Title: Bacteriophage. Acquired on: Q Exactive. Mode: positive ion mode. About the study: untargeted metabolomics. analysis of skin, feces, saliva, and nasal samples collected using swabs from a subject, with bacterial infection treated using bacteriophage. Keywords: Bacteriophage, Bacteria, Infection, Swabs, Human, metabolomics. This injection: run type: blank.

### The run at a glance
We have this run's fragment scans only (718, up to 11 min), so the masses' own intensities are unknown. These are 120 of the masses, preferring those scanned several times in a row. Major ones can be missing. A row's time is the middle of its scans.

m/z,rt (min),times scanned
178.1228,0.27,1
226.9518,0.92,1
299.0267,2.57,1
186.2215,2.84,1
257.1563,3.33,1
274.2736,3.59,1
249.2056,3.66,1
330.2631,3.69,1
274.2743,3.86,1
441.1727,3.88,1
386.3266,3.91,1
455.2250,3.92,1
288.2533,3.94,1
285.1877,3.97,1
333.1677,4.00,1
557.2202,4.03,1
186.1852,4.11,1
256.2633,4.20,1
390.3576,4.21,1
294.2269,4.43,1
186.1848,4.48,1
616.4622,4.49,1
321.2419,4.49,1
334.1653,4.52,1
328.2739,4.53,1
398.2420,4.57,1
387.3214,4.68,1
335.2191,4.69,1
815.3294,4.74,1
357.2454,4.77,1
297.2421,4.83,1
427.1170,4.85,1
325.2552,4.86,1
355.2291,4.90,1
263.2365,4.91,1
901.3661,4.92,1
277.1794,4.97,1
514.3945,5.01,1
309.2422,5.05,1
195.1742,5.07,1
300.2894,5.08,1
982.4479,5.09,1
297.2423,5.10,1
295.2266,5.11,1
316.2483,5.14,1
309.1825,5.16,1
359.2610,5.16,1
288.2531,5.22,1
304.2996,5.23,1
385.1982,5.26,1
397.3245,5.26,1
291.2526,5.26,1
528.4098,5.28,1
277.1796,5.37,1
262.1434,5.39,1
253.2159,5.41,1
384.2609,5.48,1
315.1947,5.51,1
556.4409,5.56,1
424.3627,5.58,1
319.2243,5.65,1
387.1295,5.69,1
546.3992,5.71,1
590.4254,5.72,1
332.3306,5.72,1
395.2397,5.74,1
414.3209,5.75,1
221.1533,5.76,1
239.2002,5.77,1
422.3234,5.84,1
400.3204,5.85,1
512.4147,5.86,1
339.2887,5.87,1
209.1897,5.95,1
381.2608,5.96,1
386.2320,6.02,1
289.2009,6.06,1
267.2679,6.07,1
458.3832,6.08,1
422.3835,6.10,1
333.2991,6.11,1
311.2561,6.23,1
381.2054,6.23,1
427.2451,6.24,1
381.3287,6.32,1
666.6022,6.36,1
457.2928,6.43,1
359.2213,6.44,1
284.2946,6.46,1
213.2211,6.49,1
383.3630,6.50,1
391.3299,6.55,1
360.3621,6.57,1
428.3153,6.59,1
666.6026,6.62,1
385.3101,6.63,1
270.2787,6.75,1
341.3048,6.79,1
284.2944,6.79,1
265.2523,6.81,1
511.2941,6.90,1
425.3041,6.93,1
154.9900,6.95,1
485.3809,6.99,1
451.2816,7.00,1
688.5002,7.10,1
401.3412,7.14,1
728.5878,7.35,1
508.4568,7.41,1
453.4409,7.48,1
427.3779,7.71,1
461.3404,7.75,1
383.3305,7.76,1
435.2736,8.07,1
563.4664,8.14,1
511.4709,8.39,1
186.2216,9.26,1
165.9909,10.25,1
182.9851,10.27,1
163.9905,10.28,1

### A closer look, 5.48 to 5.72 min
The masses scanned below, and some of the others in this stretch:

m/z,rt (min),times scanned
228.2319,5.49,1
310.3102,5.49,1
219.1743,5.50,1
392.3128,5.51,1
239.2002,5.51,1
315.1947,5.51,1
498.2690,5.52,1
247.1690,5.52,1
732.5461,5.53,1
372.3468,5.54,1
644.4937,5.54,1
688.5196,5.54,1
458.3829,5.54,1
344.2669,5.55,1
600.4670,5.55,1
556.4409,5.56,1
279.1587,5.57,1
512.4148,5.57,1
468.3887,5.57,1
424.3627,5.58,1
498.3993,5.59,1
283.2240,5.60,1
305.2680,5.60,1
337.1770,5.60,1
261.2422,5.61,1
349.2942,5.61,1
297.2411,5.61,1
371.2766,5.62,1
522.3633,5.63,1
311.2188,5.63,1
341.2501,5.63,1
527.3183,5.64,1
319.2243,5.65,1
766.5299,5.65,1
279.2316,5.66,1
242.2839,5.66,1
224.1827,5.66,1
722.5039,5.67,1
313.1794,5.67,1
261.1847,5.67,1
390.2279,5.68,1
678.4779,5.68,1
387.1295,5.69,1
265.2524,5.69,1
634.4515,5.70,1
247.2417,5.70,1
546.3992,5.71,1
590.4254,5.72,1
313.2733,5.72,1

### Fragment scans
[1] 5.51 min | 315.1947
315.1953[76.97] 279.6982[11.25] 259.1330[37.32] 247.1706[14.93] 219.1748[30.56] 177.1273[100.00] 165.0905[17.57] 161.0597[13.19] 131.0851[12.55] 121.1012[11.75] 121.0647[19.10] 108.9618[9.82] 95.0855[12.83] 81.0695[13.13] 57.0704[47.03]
Ion formula C20H27O3+; adduct and structure open. Confidence 0.98.
Fragment ions: 315.1953: C20H27O3+ (precursor) | 259.1330: C16H19O3+ loss of C4H8 | 219.1748: C15H23O+ loss of C5H4O2 | 177.1273: C12H17O+ | 165.0905: C10H13O2+ | 161.0597: C10H9O2+ | 131.0851: C10H11+ | 121.1012: C9H13+ | 121.0647: C8H9O+ | 95.0855: C7H11+ | 81.0695: C6H9+ | 57.0704: C4H9+

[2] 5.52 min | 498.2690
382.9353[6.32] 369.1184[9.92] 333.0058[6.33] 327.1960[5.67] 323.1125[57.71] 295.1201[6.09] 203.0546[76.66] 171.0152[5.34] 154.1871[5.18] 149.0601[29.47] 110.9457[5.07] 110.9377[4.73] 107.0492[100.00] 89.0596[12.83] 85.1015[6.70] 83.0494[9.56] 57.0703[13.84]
Candidate ion formulas, none certain: C25H40NO9+ 0.83. The first would be C25H36O9 as [M+NH4]+. Assuming C25H40NO9+: peaks explained: 369.1184 C17H21O9+, 323.1125 C16H19O7+, 203.0546 C8H11O6+, 149.0601 C9H9O2+, 107.0492 C7H7O+, 89.0596 C4H9O2+, 85.1015 C6H13+, 83.0494 C5H7O+, 57.0703 C4H9+.

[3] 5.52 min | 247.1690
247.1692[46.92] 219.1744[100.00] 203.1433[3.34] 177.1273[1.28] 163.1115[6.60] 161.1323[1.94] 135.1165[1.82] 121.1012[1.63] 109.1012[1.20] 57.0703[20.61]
Ion formula C16H23O2+; adduct and structure open. Confidence 0.99.
Fragment ions: 247.1692: C16H23O2+ (precursor) | 219.1744: C15H23O+ loss of CO | 163.1115: C11H15O+ loss of C5H8O | 57.0703: C4H9+

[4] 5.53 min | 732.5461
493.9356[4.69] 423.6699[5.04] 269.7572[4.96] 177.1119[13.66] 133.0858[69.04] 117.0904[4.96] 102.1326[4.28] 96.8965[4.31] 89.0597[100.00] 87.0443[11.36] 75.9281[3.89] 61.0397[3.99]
[M+NH4]+ of C36H74O13; a weak lead is CCCCCCCCCCCCOCCOCCOCCOCCOCCOCCOCCOCCOCCOCCOCCOCCO or something close to it. Confidence 0.51.
Fragment ions: 177.1119: C8H17O4+ | 133.0858: C6H13O3+ | 117.0904: C6H13O2+ | 89.0597: C4H9O2+ | 87.0443: C4H7O2+

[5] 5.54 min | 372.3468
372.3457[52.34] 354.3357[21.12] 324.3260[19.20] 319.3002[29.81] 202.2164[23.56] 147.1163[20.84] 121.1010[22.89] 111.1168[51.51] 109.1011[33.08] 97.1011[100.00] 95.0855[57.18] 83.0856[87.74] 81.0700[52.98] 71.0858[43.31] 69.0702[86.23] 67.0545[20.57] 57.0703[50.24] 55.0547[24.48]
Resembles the [M+H]+ spectrum of FA 22:1 amide (m/z 338.3417); the precursor differs by +H2O2. Formula C22H45NO3, [M+H]+. Treat the relationship as a lead only.
Fragment ions: 372.3457: C22H46NO3+ (precursor) | 121.1010: C9H13+ | 111.1168: C8H15+ | 109.1011: C8H13+ | 97.1011: C7H13+ | 95.0855: C7H11+ | 83.0856: C6H11+ | 81.0700: C6H9+ | 71.0858: C5H11+ | 69.0702: C5H9+ | 67.0545: C5H7+ | 57.0703: C4H9+ | 55.0547: C4H7+

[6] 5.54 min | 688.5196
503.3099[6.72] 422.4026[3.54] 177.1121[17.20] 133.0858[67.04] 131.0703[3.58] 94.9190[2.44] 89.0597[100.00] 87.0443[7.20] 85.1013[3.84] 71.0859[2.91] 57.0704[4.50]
C34H74NO12+; most likely C34H70O12 as [M+NH4]+. No structure assigned. Confidence 0.88.
Chance of each structure for C34H70O12 [M+NH4]+: CCCCCCCCCCCCOCCOCCOCCOCCOCCOCCOCCOCCOCCOCCOCCO (0.36) | CCCCCCCCCCC(C)OCCOCCOCCOCCOCCOCCOCCOCCOCCOCCOCCO (in silico) (0.04) | none of these (0.60)
Fragment ions: 177.1121: C8H17O4+ | 133.0858: C6H13O3+ | 89.0597: C4H9O2+ | 87.0443: C4H7O2+ | 57.0704: C4H9+

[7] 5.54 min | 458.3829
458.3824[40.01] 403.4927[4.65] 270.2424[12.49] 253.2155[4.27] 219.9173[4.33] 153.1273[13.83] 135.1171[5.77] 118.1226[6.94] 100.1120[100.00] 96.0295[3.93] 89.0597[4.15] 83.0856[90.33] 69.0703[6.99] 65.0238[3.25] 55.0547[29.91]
Tentative composition C26H52NO5+. Confidence 0.81.
Fragment ions: 458.3824: C26H52NO5+ (precursor) | 270.2424: C16H32NO2+ | 253.2155: C16H29O2+ | 153.1273: C10H17O+ | 135.1171: C10H15+ | 118.1226: C6H16NO+ | 100.1120: C6H14N+ | 83.0856: C6H11+ | 69.0703: C5H9+ | 55.0547: C4H7+

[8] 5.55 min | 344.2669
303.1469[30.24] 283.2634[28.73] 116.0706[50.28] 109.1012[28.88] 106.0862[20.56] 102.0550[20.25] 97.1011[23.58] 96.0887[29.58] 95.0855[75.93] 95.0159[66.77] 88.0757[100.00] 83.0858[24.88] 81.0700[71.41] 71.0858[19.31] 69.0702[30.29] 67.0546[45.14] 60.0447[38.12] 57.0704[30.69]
By mass alone: 116.0706 C5H10NO2+, 109.1012 C8H13+, 106.0862 C4H12NO2+, 102.0550 C4H8NO2+, 97.1011 C7H13+, 95.0855 C7H11+, 88.0757 C4H10NO+, 83.0858 C6H11+, 81.0700 C6H9+, 71.0858 C5H11+, 69.0702 C5H9+, 67.0546 C5H7+, 60.0447 C2H6NO+, 57.0704 C4H9+.

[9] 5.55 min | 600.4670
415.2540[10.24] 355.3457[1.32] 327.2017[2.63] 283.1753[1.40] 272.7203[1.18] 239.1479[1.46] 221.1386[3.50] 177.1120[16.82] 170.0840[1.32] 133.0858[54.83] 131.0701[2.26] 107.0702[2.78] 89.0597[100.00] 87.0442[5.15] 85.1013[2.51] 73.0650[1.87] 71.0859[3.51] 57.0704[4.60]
[M+NH4]+ of C30H62O10; probably Polidocanol, CCCCCCCCCCCCOCCOCCOCCOCCOCCOCCOCCOCCOCCO or a near isomer. Confidence 0.86.
Fragment ions: 415.2540: C18H39O10+ | 177.1120: C8H17O4+ | 133.0858: C6H13O3+ | 89.0597: C4H9O2+ | 87.0442: C4H7O2+ | 57.0704: C4H9+

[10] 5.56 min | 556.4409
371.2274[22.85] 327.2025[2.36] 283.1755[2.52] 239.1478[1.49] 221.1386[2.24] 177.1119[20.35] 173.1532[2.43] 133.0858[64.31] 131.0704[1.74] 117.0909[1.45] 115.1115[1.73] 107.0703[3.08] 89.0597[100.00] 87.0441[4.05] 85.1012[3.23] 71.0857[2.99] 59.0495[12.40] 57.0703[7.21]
[M+NH4]+ of C28H58O9; probably Octaethylene glycol monododecyl ether, CCCCCCCCCCCCOCCOCCOCCOCCOCCOCCOCCOCCO or a near isomer. Confidence 0.70.
Fragment ions: 371.2274: C16H35O9+ | 177.1119: C8H17O4+ | 133.0858: C6H13O3+ | 89.0597: C4H9O2+ | 87.0441: C4H7O2+ | 59.0495: C3H7O+ | 57.0703: C4H9+

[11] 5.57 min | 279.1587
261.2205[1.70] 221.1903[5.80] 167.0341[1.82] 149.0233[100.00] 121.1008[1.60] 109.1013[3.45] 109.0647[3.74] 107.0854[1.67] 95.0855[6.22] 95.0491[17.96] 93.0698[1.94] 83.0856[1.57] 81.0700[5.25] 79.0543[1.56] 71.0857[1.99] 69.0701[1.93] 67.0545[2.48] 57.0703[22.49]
C16H23O4+; most likely C16H22O4 as [M+H]+. No structure assigned. Confidence 0.95.
Fragment ions: 149.0233: C8H5O3+ | 95.0855: C7H11+ | 95.0491: C6H7O+ | 81.0700: C6H9+ | 57.0703: C4H9+

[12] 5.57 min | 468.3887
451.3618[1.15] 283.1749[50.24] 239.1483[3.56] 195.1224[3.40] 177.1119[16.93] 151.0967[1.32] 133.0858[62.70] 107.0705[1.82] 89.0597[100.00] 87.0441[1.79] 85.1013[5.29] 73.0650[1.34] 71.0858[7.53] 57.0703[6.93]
C24H54NO7+; most likely C24H50O7 as [M+NH4]+. No structure assigned. Confidence 0.84.
Chance of each structure for C24H50O7 [M+NH4]+: Hexaethylene glycol monododecyl ether, CCCCCCCCCCCCOCCOCCOCCOCCOCCOCCO (0.38) | CCCCCCCCCCC(C)OCCOCCOCCOCCOCCOCCO (in silico) (0.05) | none of these (0.57)
Fragment ions: 283.1749: C12H27O7+ | 85.1013: C6H13+ | 71.0858: C5H11+ | 57.0703: C4H9+

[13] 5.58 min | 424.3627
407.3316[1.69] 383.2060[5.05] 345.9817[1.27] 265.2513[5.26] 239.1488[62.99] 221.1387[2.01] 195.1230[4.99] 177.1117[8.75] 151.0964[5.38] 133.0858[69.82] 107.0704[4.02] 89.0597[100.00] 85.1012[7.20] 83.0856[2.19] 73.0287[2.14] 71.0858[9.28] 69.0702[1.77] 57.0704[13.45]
[M+NH4]+ of C22H46O6; probably Laureth-5, CCCCCCCCCCCCOCCOCCOCCOCCOCCO or a near isomer. Confidence 0.76.
Chance of each structure for C22H46O6 [M+NH4]+: Laureth-5, CCCCCCCCCCCCOCCOCCOCCOCCOCCO (0.48) | CCCCCCCCCCC(C)OCCOCCOCCOCCOCCO (0.17) | CCCCCCCCCC(CC)OCCOCCOCCOCCOCCO (0.09) | CCCCCCCC(CCCC)OCCOCCOCCOCCOCCO (0.04) | none of these (0.22)
Fragment ions: 239.1488: C10H23O6+ | 195.1230: C8H19O5+ | 151.0964: C6H15O4+ | 107.0704: C4H11O3+ | 85.1012: C6H13+ | 71.0858: C5H11+ | 57.0704: C4H9+

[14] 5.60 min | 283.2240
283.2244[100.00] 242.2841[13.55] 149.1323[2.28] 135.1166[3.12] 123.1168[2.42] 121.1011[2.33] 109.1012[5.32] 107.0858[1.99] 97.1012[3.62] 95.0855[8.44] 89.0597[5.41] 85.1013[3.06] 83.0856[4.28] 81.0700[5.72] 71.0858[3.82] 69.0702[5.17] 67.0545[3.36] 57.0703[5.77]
C15H32NaO3+; most likely C15H32O3 as [M+Na]+. No structure assigned. This ion alone may not settle the call. Confidence 0.92.
Fragment ions: 283.2244: C15H32NaO3+ (precursor) | 149.1323: C11H17+ | 135.1166: C10H15+ | 123.1168: C9H15+ | 121.1011: C9H13+ | 109.1012: C8H13+ | 107.0858: C8H11+ | 97.1012: C7H13+ | 95.0855: C7H11+ | 85.1013: C6H13+ | 83.0856: C6H11+ | 81.0700: C6H9+ | 71.0858: C5H11+ | 69.0702: C5H9+ | 67.0545: C5H7+ | 57.0703: C4H9+

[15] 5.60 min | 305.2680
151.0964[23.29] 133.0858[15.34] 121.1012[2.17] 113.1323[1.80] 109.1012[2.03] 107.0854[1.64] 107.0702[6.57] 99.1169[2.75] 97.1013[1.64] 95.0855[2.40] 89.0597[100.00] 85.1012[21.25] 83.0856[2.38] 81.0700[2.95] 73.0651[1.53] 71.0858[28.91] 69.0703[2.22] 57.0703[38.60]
[M+H]+ of C17H36O4; probably 2-[2-(2-undecoxyethoxy)ethoxy]ethanol, CCCCCCCCCCCOCCOCCOCCO or a near isomer. Confidence 0.71.
Fragment ions: 151.0964: C6H15O4+ | 107.0702: C4H11O3+ | 85.1012: C6H13+ | 71.0858: C5H11+ | 57.0703: C4H9+

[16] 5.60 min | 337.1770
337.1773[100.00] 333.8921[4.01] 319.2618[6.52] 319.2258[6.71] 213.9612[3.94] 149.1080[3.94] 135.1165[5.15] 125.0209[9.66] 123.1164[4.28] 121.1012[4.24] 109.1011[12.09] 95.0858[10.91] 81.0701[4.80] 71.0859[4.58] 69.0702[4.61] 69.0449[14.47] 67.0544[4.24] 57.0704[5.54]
Tentative composition C20H26NaO3+. Confidence 0.83.
Fragment ions: 337.1773: C20H26NaO3+ (precursor) | 135.1165: C10H15+ | 125.0209: C4H6NaO3+ | 123.1164: C9H15+ | 121.1012: C9H13+ | 109.1011: C8H13+ | 95.0858: C7H11+ | 81.0701: C6H9+ | 71.0859: C5H11+ | 69.0702: C5H9+ | 67.0544: C5H7+ | 57.0704: C4H9+

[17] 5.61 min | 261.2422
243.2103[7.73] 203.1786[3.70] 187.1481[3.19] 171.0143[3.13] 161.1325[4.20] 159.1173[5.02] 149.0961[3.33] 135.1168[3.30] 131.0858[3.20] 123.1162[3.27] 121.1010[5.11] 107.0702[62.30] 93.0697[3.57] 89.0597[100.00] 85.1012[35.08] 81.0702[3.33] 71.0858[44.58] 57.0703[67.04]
Appears at about the same time as scan 14, and together they fit one molecule, C15H32O3, as [M+Na]+ there and [M+H]+ here. So this ion is probably C15H33O3+.
Chance of each structure for C15H32O3 [M+H]+: 2-(2-undecoxyethoxy)ethanol, CCCCCCCCCCCOCCOCCO (0.43) | none of these (0.57)
Fragment ions: 121.1010: C9H13+ | 107.0702: C4H11O3+ | 85.1012: C6H13+ | 71.0858: C5H11+ | 57.0703: C4H9+

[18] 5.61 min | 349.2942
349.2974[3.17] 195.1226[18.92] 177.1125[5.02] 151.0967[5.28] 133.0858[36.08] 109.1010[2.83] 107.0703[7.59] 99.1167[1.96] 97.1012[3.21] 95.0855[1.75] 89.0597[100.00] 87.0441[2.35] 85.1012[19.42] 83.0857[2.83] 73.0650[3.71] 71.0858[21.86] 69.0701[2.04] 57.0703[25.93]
C19H41O5+; most likely C19H40O5 as [M+H]+. No structure assigned. Confidence 0.97.
Fragment ions: 349.2974: C19H41O5+ (precursor) | 195.1226: C8H19O5+ | 151.0967: C6H15O4+ | 107.0703: C4H11O3+ | 85.1012: C6H13+ | 71.0858: C5H11+ | 57.0703: C4H9+

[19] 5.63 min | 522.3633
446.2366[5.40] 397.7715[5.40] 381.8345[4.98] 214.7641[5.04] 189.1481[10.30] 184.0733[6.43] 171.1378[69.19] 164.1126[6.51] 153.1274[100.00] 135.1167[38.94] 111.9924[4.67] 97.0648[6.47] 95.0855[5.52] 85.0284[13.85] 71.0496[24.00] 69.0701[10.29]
[M+NH4]+ of C26H48O9; probably Rha-C10-C10, CCCCCCCC(CC(=O)O)OC(=O)CC(CCCCCCC)OC1OC(C)C(O)C(O)C1O or a near isomer. Confidence 0.73.
Fragment ions: 189.1481: C10H21O3+ | 171.1378: C10H19O2+ | 153.1274: C10H17O+ | 135.1167: C10H15+ | 97.0648: C6H9O+ | 95.0855: C7H11+ | 85.0284: C4H5O2+ | 71.0496: C4H7O+ | 69.0701: C5H9+

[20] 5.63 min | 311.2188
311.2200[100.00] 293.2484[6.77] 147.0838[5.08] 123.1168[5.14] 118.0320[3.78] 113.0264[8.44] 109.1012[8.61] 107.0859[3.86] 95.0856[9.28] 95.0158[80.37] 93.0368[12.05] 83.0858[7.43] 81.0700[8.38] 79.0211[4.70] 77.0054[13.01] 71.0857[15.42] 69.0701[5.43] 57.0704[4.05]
By mass alone: 109.1012 C8H13+, 95.0856 C7H11+, 83.0858 C6H11+, 81.0700 C6H9+, 71.0857 C5H11+, 69.0701 C5H9+, 57.0704 C4H9+.

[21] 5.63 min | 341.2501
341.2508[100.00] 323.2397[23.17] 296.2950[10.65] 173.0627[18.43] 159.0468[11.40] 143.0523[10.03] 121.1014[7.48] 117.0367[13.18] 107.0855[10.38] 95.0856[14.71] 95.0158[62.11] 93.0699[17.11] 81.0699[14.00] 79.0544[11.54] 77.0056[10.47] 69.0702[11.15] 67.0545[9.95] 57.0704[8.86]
Candidate ion formulas, none certain: C20H37O2S+ 0.33. Neutral losses: H2O to 323.2397. By mass alone: 121.1014 C9H13+, 107.0855 C8H11+, 95.0856 C7H11+, 93.0699 C7H9+, 81.0699 C6H9+, 79.0544 C6H7+, 69.0702 C5H9+, 67.0545 C5H7+, 57.0704 C4H9+.

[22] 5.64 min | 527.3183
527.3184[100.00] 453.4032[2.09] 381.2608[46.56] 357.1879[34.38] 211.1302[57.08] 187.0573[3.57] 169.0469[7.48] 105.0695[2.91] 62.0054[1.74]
Appears at about the same time as scan 19, and the two masses fit one molecule, C26H48O9, as [M+NH4]+ there and [M+Na]+ here. [M+Na]+ of C26H48O9; probably Rha-C10-C10, CCCCCCCC(CC(=O)O)OC(=O)CC(CCCCCCC)OC1OC(C)C(O)C(O)C1O or a near isomer. Confidence 0.80. Class: Fatty Acyls.
Fragment ions: 527.3184: C26H48NaO9+ (precursor) | 381.2608: C20H38NaO5+ | 357.1879: C16H30NaO7+ | 211.1302: C10H20NaO3+ | 187.0573: C6H12NaO5+ | 169.0469: C6H10NaO4+ | 105.0695: C8H9+

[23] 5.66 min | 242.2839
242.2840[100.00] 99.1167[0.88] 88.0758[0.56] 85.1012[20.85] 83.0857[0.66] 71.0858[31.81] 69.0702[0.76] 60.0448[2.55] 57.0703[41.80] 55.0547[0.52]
Ion formula C16H36N+; adduct and structure open. Confidence 1.00.
Fragment ions: 242.2840: C16H36N+ (precursor) | 85.1012: C6H13+ | 71.0858: C5H11+ | 57.0703: C4H9+

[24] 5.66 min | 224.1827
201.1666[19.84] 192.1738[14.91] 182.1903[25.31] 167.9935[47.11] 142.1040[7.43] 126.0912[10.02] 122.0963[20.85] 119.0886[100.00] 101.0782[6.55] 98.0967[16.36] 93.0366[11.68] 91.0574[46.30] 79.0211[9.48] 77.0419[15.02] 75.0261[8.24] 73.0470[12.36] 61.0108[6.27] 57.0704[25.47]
No annotation.

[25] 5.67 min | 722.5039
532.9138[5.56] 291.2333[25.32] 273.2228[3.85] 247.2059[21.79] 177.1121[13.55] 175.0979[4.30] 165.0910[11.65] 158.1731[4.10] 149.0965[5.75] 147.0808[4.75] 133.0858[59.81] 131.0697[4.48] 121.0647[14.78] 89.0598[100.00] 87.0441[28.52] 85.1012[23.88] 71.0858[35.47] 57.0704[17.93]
[M+NH4]+ of C37H68O12; a weak lead is CCCCCCCCCc1ccc(OCCOCCOCCOCCOCCOCCOCCOCCOCCOCCOCCO)cc1 or something close to it. Confidence 0.53.
Chance of each structure for C37H68O12 [M+NH4]+: CCCCCCCCCc1ccc(OCCOCCOCCOCCOCCOCCOCCOCCOCCOCCOCCO)cc1 (0.37) | CCCCCCC(C)(C)c1ccc(OCCOCCOCCOCCOCCOCCOCCOCCOCCOCCOCCO)cc1 (0.11) | CCC(C)CCC(CC)c1ccc(OCCOCCOCCOCCOCCOCCOCCOCCOCCOCCOCCO)cc1 (0.06) | none of these (0.46)
Fragment ions: 247.2059: C17H27O+ | 177.1121: C8H17O4+ | 165.0910: C10H13O2+ | 149.0965: C10H13O+ | 147.0808: C10H11O+ | 133.0858: C6H13O3+ | 131.0697: C6H11O3+ | 121.0647: C8H9O+ | 89.0598: C4H9O2+ | 87.0441: C4H7O2+ | 85.1012: C6H13+ | 71.0858: C5H11+ | 57.0704: C4H9+

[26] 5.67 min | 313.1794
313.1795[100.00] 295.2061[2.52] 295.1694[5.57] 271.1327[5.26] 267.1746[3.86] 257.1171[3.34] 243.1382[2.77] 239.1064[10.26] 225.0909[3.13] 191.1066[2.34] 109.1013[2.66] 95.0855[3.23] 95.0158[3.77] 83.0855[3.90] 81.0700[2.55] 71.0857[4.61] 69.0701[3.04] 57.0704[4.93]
Ion formula C20H25O3+; adduct and structure open. Confidence 0.99.
Fragment ions: 313.1795: C20H25O3+ (precursor) | 295.1694: C20H23O2+ loss of H2O | 271.1327: C17H19O3+ loss of C3H6 | 267.1746: C19H23O+ loss of CH2O2 | 257.1171: C16H17O3+ loss of C4H8 | 243.1382: C16H19O2+ loss of C4H6O | 239.1064: C16H15O2+ loss of C4H10O | 225.0909: C15H13O2+ loss of C5H12O | 191.1066: C12H15O2+ | 109.1013: C8H13+ | 95.0855: C7H11+ | 83.0855: C6H11+ | 81.0700: C6H9+ | 71.0857: C5H11+ | 69.0701: C5H9+ | 57.0704: C4H9+

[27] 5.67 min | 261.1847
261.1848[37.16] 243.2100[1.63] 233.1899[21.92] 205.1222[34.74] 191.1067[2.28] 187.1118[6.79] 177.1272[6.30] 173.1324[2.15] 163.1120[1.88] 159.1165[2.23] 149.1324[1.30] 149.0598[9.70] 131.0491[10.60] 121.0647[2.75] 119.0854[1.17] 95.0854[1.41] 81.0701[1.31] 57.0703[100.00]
C17H25O2+; most likely C17H24O2 as [M+H]+. No structure assigned. Confidence 0.92.
Fragment ions: 261.1848: C17H25O2+ (precursor) | 233.1899: C16H25O+ loss of CO | 205.1222: C13H17O2+ loss of C4H8 | 187.1118: C13H15O+ loss of C4H10O | 177.1272: C12H17O+ loss of C5H8O | 149.0598: C9H9O2+ | 131.0491: C9H7O+ | 57.0703: C4H9+

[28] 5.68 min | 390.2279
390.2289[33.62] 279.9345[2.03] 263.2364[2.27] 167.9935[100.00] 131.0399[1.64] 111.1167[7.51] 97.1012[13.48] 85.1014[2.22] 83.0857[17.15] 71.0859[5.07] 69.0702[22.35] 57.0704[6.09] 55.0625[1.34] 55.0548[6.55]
C23H36NS2+; most likely C23H35NS2 as [M+H]+. No structure assigned. Confidence 0.86.
Chance of each structure for C23H35NS2 [M+H]+: CCC(C)(C)CCC=C(CSc1nc2ccccc2s1)CC(C)(C)CC (0.05) | CCCCCCCCCCCCC=CCCSc1nc2ccccc2s1 (in silico) (0.05) | none of these (0.90)
Fragment ions: 390.2289: C23H36NS2+ (precursor) | 167.9935: C7H6NS2+ | 111.1167: C8H15+ | 97.1012: C7H13+ | 83.0857: C6H11+ | 71.0859: C5H11+ | 69.0702: C5H9+ | 57.0704: C4H9+ | 55.0548: C4H7+

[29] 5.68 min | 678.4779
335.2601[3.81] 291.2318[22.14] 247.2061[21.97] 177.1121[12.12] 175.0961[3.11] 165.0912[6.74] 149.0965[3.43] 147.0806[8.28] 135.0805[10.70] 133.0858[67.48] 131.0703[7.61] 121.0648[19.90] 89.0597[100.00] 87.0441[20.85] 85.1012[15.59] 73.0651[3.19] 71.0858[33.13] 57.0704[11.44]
C35H68NO11+; most likely C35H64O11 as [M+NH4]+. No structure assigned. Confidence 0.99. Class: Phenol ethers.
Chance of each structure for C35H64O11 [M+NH4]+: CCCCCCCCCc1ccc(OCCOCCOCCOCCOCCOCCOCCOCCOCCOCCO)cc1 (0.29) | CCCCCCC(C)(C)c1ccc(OCCOCCOCCOCCOCCOCCOCCOCCOCCOCCO)cc1 (0.14) | CC(C)C(C)CC(C)(C)c1ccc(OCCOCCOCCOCCOCCOCCOCCOCCOCCOCCO)cc1 (0.06) | CC(C)CCCCCCc1ccc(OCCOCCOCCOCCOCCOCCOCCOCCOCCOCCO)cc1 (0.03) | none of these (0.48)
Fragment ions: 291.2318: C19H31O2+ | 247.2061: C17H27O+ | 177.1121: C8H17O4+ | 165.0912: C10H13O2+ | 147.0806: C10H11O+ | 135.0805: C9H11O+ | 133.0858: C6H13O3+ | 131.0703: C6H11O3+ | 121.0648: C8H9O+ | 89.0597: C4H9O2+ | 87.0441: C4H7O2+ | 85.1012: C6H13+ | 71.0858: C5H11+ | 57.0704: C4H9+

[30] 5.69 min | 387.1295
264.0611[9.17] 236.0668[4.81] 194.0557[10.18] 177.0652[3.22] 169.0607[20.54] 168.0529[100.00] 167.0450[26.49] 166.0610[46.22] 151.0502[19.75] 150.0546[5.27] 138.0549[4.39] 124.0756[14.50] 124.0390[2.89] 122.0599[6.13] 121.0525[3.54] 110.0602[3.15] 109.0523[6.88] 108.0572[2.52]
[M+H]+ of C18H18N4O6; a weak lead is COc1ccc(N=NC(C(C)=O)C(=O)Nc2ccccc2OC)c([N+](=O)[O-])c1 or something close to it. Confidence 0.52.
Chance of each structure for C18H18N4O6 [M+H]+: COc1ccc(N=NC(C(C)=O)C(=O)Nc2ccccc2OC)c([N+](=O)[O-])c1 (0.33) | COc1cc([N+](=O)[O-])ccc1N=NC(C(C)=O)C(=O)Nc1ccccc1OC (0.23) | none of these (0.44)
Fragment ions: 264.0611: C11H10N3O5+ | 236.0668: C10H10N3O4+ | 194.0557: C8H8N3O3+ | 169.0607: C7H9N2O3+ | 168.0529: C7H8N2O3+• | 167.0450: C7H7N2O3+ | 166.0610: C7H8N3O2+ | 151.0502: C7H7N2O2+ | 150.0546: C8H8NO2+ | 138.0549: C7H8NO2+ | 124.0756: C7H10NO+ | 122.0599: C7H8NO+

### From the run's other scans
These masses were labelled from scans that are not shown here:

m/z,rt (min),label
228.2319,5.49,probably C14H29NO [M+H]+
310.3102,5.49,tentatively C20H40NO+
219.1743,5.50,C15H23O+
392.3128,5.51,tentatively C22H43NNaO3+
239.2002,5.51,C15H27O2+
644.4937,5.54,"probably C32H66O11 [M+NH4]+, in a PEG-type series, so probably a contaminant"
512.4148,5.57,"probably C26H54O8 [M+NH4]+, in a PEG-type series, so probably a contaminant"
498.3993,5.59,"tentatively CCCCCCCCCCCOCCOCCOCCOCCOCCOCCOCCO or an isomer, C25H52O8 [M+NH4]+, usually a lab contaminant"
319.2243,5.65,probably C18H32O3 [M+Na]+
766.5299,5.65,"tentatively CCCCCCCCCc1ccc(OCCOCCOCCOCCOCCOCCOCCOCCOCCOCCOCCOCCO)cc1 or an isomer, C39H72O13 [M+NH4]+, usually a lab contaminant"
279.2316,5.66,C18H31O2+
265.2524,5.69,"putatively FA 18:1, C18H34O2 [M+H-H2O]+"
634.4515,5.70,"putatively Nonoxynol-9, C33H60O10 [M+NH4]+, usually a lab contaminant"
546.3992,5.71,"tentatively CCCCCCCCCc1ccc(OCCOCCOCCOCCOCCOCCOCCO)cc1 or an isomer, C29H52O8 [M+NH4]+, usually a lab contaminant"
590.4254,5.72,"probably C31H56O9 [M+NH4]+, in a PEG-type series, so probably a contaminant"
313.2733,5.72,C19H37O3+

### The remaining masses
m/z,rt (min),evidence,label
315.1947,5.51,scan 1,C20H27O3+
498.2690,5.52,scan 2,no label
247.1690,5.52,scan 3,C16H23O2+
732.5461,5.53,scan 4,"tentatively CCCCCCCCCCCCOCCOCCOCCOCCOCCOCCOCCOCCOCCOCCOCCOCCO or an isomer, C36H74O13 [M+NH4]+, usually a lab contaminant"
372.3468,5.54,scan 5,probably C22H45NO3 [M+H]+
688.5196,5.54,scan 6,"probably C34H70O12 [M+NH4]+, in a PEG-type series, so probably a contaminant"
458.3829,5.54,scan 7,tentatively C26H52NO5+
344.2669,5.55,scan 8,no label
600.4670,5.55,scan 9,"likely Polidocanol or an isomer, C30H62O10 [M+NH4]+, usually a lab contaminant"
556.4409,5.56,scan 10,"likely Octaethylene glycol monododecyl ether or an isomer, C28H58O9 [M+NH4]+, usually a lab contaminant"
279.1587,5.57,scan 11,probably C16H22O4 [M+H]+
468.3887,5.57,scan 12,"probably C24H50O7 [M+NH4]+, in a PEG-type series, so probably a contaminant"
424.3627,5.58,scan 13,"likely Laureth-5 or an isomer, C22H46O6 [M+NH4]+, usually a lab contaminant"
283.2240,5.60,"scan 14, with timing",probably [M+Na]+ of the molecule that gives 261.2422 (C15H32O3)
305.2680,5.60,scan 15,"likely 2-[2-(2-undecoxyethoxy)ethoxy]ethanol or an isomer, C17H36O4 [M+H]+, usually a lab contaminant"
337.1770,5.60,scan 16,tentatively C20H26NaO3+
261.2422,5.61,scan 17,probably C15H32O3 [M+H]+
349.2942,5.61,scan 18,probably C19H40O5 [M+H]+
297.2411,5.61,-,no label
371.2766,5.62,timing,probably [M+Na]+ of the molecule that gives 349.2942 (C19H40O5)
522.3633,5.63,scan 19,"likely Rha-C10-C10 or an isomer, C26H48O9 [M+NH4]+"
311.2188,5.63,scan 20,no label
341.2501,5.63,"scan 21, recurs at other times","no label (perhaps background, or a peak's tail)"
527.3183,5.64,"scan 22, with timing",probably [M+Na]+ of the molecule that gives 522.3633 (likely Rha-C10-C10 or an isomer)
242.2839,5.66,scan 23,C16H36N+
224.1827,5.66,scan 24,no label
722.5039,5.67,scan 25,"tentatively CCCCCCCCCc1ccc(OCCOCCOCCOCCOCCOCCOCCOCCOCCOCCOCCO)cc1 or an isomer, C37H68O12 [M+NH4]+, usually a lab contaminant"
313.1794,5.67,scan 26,C20H25O3+
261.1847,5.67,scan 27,probably C17H24O2 [M+H]+
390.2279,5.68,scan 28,probably C23H35NS2 [M+H]+
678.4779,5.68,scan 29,"probably C35H64O11 [M+NH4]+, in a PEG-type series, so probably a contaminant"
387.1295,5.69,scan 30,"tentatively COc1ccc(N=NC(C(C)=O)C(=O)Nc2ccccc2OC)c([N+](=O)[O-])c1 or an isomer, C18H18N4O6 [M+H]+, usually a lab contaminant"
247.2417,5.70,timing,probably [M+H-2H2O]+ of the molecule that gives 265.2524 (putatively FA 18:1)

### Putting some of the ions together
- At 5.61 min, 2 masses probably come from one molecule, C15H32O3: 261.2422 [M+H]+ and 283.2240 [M+Na]+.
- At 5.61 min, 2 masses probably come from one molecule, C19H40O5: 349.2942 [M+H]+ and 371.2766 [M+Na]+.
- At 5.63 min, 2 masses probably come from one molecule, likely Rha-C10-C10 or an isomer (C26H48O9): 522.3633 [M+NH4]+ and 527.3183 [M+Na]+.
- At 5.69 min, 2 masses probably come from one molecule, putatively FA 18:1 (C18H34O2): 265.2524 [M+H-H2O]+ and 247.2417 [M+H-2H2O]+.